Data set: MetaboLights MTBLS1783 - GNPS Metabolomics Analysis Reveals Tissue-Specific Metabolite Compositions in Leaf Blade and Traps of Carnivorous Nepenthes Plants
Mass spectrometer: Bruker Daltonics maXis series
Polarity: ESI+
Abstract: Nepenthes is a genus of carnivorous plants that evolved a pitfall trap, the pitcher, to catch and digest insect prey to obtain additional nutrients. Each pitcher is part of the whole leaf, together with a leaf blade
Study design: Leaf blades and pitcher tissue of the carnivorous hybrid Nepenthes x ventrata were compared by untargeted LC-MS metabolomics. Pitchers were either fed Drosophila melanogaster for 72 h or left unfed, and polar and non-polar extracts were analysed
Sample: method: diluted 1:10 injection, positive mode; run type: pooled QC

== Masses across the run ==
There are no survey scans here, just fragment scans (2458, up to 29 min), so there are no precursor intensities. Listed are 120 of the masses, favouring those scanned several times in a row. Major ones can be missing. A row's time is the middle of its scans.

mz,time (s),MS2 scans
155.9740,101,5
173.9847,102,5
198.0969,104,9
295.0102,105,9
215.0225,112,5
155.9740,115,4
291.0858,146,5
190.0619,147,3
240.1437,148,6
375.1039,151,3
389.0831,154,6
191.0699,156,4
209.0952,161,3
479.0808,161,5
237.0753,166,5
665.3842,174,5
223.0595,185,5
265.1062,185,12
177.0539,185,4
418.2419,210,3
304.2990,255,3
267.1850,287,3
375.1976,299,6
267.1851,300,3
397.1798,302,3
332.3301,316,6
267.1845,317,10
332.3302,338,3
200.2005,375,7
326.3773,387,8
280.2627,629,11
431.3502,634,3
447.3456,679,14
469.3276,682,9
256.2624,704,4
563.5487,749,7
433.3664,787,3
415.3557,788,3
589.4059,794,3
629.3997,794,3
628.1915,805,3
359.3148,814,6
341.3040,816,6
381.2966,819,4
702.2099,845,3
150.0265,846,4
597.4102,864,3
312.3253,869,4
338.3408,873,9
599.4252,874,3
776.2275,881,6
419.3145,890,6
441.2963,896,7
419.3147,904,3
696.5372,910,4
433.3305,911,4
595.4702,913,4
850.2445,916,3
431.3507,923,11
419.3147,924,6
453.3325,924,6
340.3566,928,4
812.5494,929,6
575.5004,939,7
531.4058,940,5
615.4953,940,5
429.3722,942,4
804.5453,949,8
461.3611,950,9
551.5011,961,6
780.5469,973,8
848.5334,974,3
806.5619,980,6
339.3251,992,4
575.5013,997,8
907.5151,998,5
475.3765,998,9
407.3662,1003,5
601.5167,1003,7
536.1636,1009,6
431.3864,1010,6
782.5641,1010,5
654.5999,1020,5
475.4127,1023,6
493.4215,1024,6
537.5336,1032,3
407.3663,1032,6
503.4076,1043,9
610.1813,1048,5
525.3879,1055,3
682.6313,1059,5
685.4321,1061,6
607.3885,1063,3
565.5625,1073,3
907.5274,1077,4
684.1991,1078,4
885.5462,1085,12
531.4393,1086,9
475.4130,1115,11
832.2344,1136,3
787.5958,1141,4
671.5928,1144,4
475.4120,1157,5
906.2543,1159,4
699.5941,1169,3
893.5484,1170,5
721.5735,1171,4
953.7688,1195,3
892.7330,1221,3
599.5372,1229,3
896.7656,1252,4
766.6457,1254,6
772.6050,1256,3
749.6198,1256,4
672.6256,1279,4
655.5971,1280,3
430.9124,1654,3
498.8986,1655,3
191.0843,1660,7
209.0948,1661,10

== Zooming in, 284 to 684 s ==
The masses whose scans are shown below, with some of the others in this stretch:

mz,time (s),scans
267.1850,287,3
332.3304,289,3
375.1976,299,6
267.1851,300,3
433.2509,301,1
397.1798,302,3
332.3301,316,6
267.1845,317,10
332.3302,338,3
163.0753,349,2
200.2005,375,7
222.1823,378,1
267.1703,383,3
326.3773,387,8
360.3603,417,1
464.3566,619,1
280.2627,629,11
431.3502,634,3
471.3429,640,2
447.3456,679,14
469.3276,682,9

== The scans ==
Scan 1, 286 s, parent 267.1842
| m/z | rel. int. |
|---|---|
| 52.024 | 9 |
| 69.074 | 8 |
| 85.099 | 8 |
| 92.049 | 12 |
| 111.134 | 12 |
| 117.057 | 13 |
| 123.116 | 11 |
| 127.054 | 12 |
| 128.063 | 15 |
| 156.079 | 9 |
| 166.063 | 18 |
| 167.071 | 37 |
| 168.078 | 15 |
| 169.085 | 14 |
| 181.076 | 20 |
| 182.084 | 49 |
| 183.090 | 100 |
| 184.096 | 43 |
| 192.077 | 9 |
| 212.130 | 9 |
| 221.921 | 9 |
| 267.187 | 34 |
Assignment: Likely formula C18H22N2 ([M+H]+, ion C18H23N2+). A better scan would help confirm this.
Fragment ions: m/z 267.187 precursor; m/z 183.090 C12H11N2+ (loss of C6H12); m/z 182.084 C12H10N2+•; m/z 181.076 C12H9N2+ (loss of C6H14); m/z 128.063 C10H8+•; m/z 127.054 C10H7+; m/z 117.057 C8H7N+•; m/z 92.049 C6H6N+

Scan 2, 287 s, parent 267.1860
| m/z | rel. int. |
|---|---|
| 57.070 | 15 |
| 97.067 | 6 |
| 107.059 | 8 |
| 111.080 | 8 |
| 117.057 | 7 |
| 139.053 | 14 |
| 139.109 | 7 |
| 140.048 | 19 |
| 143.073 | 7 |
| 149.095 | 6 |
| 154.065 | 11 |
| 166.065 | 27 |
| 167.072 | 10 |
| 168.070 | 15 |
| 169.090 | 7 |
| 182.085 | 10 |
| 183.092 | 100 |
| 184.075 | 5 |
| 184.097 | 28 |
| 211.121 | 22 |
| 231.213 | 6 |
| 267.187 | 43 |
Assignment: Likely formula C18H22N2 ([M+H]+, ion C18H23N2+). A better scan would help confirm this.
Fragment ions: m/z 267.187 precursor; m/z 183.092 C12H11N2+ (loss of C6H12); m/z 166.065 C12H8N+; m/z 154.065 C11H8N+; m/z 139.053 C11H7+; m/z 57.070 C4H9+

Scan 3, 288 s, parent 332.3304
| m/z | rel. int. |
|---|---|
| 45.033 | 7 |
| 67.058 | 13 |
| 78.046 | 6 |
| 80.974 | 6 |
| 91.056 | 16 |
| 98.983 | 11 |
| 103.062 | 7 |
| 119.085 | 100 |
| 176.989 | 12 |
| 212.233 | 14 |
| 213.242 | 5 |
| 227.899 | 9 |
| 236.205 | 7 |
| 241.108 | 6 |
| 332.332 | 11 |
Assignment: Best ion formula, uncertain: C23H42N+.
Fragment ions: m/z 332.332 precursor; m/z 119.085 C9H11+

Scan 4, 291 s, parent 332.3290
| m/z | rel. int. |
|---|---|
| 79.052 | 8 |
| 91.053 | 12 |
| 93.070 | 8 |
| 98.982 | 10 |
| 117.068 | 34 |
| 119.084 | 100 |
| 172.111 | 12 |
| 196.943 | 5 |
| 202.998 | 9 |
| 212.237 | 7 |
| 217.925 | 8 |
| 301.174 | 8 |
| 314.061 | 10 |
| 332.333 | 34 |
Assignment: Best ion formula, uncertain: C23H42N+. A better scan would help confirm this.
Fragment ions: m/z 332.333 precursor; m/z 212.237 C14H30N+; m/z 119.084 C9H11+; m/z 93.070 C7H9+; m/z 91.053 C7H7+

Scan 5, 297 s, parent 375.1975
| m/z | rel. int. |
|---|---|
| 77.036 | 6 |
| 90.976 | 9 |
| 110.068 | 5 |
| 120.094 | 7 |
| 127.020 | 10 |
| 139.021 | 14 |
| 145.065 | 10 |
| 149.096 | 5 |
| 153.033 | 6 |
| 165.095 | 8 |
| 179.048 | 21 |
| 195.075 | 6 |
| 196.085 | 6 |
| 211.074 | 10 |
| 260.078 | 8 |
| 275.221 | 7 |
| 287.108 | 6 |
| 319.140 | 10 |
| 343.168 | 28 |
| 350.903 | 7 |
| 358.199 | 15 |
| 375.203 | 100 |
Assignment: Small ions: 149.096 C10H13O+.

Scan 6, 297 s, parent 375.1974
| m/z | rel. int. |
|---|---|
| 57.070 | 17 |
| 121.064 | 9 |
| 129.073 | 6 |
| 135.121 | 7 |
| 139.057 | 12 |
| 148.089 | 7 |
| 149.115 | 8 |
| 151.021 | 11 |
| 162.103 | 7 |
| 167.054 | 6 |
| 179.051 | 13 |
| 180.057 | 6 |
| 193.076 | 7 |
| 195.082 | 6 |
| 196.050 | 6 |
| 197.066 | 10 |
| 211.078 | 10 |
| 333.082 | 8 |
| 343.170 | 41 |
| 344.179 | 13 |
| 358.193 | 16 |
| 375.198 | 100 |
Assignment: Mass differences fit CH4O to 343.170. Small ions: 57.070 C4H9+.

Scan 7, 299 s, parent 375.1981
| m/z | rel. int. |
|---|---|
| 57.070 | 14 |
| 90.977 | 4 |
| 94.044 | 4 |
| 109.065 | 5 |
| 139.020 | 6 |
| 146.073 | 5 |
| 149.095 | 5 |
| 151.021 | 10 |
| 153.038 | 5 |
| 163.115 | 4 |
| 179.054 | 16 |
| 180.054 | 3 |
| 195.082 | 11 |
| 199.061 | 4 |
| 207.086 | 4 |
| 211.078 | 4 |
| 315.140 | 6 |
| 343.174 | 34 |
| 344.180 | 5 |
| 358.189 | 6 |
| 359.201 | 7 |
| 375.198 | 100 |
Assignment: Mass differences fit CH4O to 343.174. Small ions: 109.065 C7H9O+, 57.070 C4H9+.

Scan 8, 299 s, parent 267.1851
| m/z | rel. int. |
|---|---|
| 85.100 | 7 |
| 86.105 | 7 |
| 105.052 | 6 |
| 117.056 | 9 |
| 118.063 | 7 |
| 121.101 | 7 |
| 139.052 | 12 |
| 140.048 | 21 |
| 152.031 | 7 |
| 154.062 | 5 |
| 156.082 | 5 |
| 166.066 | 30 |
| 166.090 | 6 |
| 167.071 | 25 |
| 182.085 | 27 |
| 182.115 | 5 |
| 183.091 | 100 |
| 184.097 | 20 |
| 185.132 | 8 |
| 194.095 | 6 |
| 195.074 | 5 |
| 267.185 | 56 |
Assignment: Ion formula C18H23N2+; adduct and structure open. A better scan would help confirm this.

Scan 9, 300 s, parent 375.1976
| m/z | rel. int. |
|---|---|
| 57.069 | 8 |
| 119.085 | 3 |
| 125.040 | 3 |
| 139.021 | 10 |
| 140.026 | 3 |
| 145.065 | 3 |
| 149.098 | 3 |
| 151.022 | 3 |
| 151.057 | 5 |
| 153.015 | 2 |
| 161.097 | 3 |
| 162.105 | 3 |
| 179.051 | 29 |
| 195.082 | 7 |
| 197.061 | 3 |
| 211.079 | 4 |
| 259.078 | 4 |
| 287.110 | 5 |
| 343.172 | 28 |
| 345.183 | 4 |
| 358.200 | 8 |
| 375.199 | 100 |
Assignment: Best ion formula, uncertain: C22H31O3S+.
Ranked candidates for C22H30O3S [M+H]+: CCOC(COc1ccc(C(C)(C)C)cc1)CSc1ccc(O)c(C)c1: 0.21; COCCCCc1ccc(S(=O)c2ccc(CCCCOC)cc2)cc1: 0.07; something else: 0.72
Fragment ions: m/z 375.199 precursor; m/z 343.172 C21H27O2S+ (loss of CH4O); m/z 287.110 C17H19O2S+ (loss of C5H12O); m/z 259.078 C15H15O2S+; m/z 211.079 C11H15O2S+; m/z 195.082 C11H15OS+; m/z 179.051 C10H11OS+; m/z 162.105 C11H14O+•; m/z 161.097 C11H13O+; m/z 151.057 C9H11S+; m/z 145.065 C10H9O+; m/z 139.021 C7H7OS+; m/z 119.085 C9H11+; m/z 57.069 C4H9+

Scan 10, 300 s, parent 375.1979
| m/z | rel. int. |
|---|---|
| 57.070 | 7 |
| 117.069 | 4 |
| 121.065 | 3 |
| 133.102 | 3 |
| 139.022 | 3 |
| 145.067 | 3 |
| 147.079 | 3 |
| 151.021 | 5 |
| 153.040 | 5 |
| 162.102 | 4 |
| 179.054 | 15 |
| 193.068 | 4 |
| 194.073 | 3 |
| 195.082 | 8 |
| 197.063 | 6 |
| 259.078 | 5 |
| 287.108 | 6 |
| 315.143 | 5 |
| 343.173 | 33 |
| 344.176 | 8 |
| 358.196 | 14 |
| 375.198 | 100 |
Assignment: Probably not a sample metabolite as such: iron adduct ion, FeC18H38NOCl+.

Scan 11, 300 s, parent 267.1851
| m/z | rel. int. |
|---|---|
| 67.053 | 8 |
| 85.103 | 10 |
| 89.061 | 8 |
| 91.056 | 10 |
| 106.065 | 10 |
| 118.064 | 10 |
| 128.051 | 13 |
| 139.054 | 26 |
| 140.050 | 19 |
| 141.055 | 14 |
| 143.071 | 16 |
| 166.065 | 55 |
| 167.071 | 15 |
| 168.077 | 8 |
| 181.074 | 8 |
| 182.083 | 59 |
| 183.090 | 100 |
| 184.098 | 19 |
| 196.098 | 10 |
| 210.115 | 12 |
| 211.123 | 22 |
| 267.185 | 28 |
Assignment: Likely formula C18H22N2 ([M+H]+, ion C18H23N2+). A better scan would help confirm this.
Fragment ions: m/z 267.185 precursor; m/z 211.123 C14H15N2+ (loss of C4H8); m/z 210.115 C14H14N2+•; m/z 182.083 C12H10N2+•; m/z 166.065 C12H8N+; m/z 140.050 C10H6N+; m/z 139.054 C11H7+; m/z 118.064 C8H8N+; m/z 106.065 C7H8N+

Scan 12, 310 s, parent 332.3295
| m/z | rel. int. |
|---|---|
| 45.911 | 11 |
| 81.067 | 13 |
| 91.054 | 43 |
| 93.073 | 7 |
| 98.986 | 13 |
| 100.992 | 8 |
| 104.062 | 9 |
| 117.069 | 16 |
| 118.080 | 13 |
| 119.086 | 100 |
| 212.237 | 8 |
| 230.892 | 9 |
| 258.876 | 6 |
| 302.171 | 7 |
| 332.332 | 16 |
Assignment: Best ion formula, uncertain: C23H42N+.
Fragment ions: m/z 332.332 precursor; m/z 212.237 C14H30N+; m/z 119.086 C9H11+; m/z 117.069 C9H9+; m/z 91.054 C7H7+

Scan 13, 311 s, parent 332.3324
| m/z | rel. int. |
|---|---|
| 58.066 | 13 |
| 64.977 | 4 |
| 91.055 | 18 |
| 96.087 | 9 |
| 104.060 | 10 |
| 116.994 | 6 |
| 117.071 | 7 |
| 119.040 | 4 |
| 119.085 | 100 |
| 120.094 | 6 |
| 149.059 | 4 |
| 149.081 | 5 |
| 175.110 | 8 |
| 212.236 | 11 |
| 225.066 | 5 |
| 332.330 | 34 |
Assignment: Ion formula C23H42N+; adduct and structure open. A better scan would help confirm this.
Fragment ions: m/z 332.330 precursor; m/z 212.236 C14H30N+; m/z 119.085 C9H11+; m/z 91.055 C7H7+

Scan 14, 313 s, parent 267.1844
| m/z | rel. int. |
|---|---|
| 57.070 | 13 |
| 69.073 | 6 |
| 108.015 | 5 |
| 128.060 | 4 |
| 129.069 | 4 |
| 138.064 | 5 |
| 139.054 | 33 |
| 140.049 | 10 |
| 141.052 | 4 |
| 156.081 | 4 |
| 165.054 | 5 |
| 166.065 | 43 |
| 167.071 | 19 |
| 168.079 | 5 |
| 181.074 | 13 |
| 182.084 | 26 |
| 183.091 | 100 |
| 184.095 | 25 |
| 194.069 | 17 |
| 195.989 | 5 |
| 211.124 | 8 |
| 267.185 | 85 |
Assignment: Likely formula C18H22N2 ([M+H]+, ion C18H23N2+). A better scan would help confirm this.
Fragment ions: m/z 267.185 precursor; m/z 183.091 C12H11N2+ (loss of C6H12); m/z 182.084 C12H10N2+•; m/z 166.065 C12H8N+; m/z 156.081 C11H10N+; m/z 140.049 C10H6N+; m/z 139.054 C11H7+; m/z 57.070 C4H9+

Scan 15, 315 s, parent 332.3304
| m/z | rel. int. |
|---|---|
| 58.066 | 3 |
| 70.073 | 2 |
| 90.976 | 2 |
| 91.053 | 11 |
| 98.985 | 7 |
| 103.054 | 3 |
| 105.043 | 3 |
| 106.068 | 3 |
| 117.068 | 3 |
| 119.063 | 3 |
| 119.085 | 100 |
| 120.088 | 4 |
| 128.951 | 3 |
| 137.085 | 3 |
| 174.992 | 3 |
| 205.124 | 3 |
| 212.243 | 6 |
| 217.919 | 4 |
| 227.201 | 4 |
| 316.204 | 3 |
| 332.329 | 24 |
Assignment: Ion formula C23H42N+; adduct and structure open. A better scan would help confirm this.
Fragment ions: m/z 332.329 precursor; m/z 119.085 C9H11+

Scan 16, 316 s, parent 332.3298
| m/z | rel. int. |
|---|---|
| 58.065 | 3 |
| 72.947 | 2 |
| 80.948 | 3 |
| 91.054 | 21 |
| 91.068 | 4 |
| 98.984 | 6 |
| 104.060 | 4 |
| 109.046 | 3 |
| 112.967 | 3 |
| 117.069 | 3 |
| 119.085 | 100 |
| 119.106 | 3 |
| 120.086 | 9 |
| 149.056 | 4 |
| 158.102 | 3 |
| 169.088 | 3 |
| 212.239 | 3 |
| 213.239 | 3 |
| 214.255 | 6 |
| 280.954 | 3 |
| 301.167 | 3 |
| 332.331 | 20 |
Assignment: Ion formula C23H42N+; adduct and structure open. A better scan would help confirm this.
Fragment ions: m/z 332.331 precursor; m/z 119.085 C9H11+; m/z 91.054 C7H7+

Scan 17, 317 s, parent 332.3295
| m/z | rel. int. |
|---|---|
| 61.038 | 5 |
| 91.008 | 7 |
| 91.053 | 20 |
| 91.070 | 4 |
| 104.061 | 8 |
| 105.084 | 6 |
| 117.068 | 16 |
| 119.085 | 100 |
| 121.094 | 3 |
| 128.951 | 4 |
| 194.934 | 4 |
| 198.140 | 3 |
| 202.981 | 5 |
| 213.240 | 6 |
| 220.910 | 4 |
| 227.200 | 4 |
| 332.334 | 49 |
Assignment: Ion formula C23H42N+; adduct and structure open. A better scan would help confirm this.
Fragment ions: m/z 332.334 precursor; m/z 119.085 C9H11+; m/z 91.053 C7H7+

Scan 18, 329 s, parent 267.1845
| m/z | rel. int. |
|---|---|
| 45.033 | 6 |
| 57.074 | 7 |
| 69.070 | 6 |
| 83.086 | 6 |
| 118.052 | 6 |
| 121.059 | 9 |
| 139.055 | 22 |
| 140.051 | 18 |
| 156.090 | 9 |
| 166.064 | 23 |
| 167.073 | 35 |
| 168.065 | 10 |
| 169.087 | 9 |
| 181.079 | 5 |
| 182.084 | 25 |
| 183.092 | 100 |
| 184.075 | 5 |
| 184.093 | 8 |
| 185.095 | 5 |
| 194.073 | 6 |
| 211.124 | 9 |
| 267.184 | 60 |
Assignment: Likely formula C18H22N2 ([M+H]+, ion C18H23N2+). A better scan would help confirm this.
Fragment ions: m/z 267.184 precursor; m/z 211.124 C14H15N2+ (loss of C4H8); m/z 183.092 C12H11N2+ (loss of C6H12); m/z 182.084 C12H10N2+•; m/z 167.073 C12H9N+•; m/z 166.064 C12H8N+; m/z 83.086 C6H11+; m/z 69.070 C5H9+

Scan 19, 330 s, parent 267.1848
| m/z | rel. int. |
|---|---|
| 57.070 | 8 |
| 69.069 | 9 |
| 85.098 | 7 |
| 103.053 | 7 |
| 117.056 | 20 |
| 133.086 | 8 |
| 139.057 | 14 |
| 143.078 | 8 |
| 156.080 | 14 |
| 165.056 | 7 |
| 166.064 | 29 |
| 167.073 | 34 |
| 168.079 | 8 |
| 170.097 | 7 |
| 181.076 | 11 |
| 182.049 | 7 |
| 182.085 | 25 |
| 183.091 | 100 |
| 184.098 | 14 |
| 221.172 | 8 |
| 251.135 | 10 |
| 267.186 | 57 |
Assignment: Likely formula C18H22N2 ([M+H]+, ion C18H23N2+). A better scan would help confirm this.
Fragment ions: m/z 267.186 precursor; m/z 183.091 C12H11N2+ (loss of C6H12); m/z 182.085 C12H10N2+•; m/z 181.076 C12H9N2+ (loss of C6H14); m/z 170.097 C12H12N+ (loss of C6H11N); m/z 167.073 C12H9N+•; m/z 156.080 C11H10N+; m/z 69.069 C5H9+; m/z 57.070 C4H9+

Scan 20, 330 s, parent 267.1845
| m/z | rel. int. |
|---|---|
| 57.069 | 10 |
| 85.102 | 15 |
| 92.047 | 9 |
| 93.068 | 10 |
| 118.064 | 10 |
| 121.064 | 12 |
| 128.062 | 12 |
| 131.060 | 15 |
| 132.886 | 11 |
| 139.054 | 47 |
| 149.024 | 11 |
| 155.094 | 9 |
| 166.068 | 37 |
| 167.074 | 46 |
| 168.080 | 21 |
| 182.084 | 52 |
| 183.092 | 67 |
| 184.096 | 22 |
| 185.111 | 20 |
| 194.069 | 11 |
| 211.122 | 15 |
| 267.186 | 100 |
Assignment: Likely formula C18H22N2 ([M+H]+, ion C18H23N2+).
Fragment ions: m/z 267.186 precursor; m/z 211.122 C14H15N2+ (loss of C4H8); m/z 183.092 C12H11N2+ (loss of C6H12); m/z 182.084 C12H10N2+•; m/z 168.080 C12H10N+ (loss of C6H13N); m/z 167.074 C12H9N+•; m/z 139.054 C11H7+; m/z 131.060 C8H7N2+; m/z 128.062 C10H8+•; m/z 118.064 C8H8N+; m/z 57.069 C4H9+

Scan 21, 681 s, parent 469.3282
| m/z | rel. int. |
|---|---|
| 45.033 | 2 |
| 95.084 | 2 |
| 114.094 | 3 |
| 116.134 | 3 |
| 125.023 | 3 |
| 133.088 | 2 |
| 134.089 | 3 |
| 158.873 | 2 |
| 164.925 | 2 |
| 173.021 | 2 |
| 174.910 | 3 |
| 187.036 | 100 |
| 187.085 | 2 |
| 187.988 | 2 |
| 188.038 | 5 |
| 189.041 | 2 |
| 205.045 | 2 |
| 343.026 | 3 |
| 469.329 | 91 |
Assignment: Best ion formula, uncertain: C28H46NaO4+. Another ion of the same compound would help confirm this.
Fragment ions: m/z 469.329 precursor; m/z 187.036 C9H8NaO3+

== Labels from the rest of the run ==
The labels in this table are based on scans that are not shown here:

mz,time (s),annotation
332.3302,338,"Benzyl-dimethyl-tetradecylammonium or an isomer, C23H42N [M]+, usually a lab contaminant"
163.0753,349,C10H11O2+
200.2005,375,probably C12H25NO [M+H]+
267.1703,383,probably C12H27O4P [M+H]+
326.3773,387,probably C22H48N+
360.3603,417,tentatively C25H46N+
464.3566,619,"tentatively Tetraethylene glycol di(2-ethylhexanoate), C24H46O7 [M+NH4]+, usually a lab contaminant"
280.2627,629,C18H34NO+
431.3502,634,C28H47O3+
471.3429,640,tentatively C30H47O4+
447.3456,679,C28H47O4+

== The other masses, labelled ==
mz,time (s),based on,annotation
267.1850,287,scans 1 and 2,probably C18H22N2 [M+H]+
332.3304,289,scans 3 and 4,tentatively C23H42N+
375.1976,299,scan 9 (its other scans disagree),tentatively C22H31O3S+
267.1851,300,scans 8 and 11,probably C18H22N2 [M+H]+
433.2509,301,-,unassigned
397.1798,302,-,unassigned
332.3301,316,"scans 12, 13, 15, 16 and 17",tentatively C23H42N+
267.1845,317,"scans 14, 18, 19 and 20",probably C18H22N2 [M+H]+
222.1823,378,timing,probably [M+Na]+ of the molecule that gives 200.2005 (C12H25NO)
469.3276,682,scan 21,tentatively C28H46NaO4+

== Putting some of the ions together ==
- At 375 s, 2 masses probably come from one molecule, C12H25NO: 200.2005 [M+H]+ and 222.1823 [M+Na]+.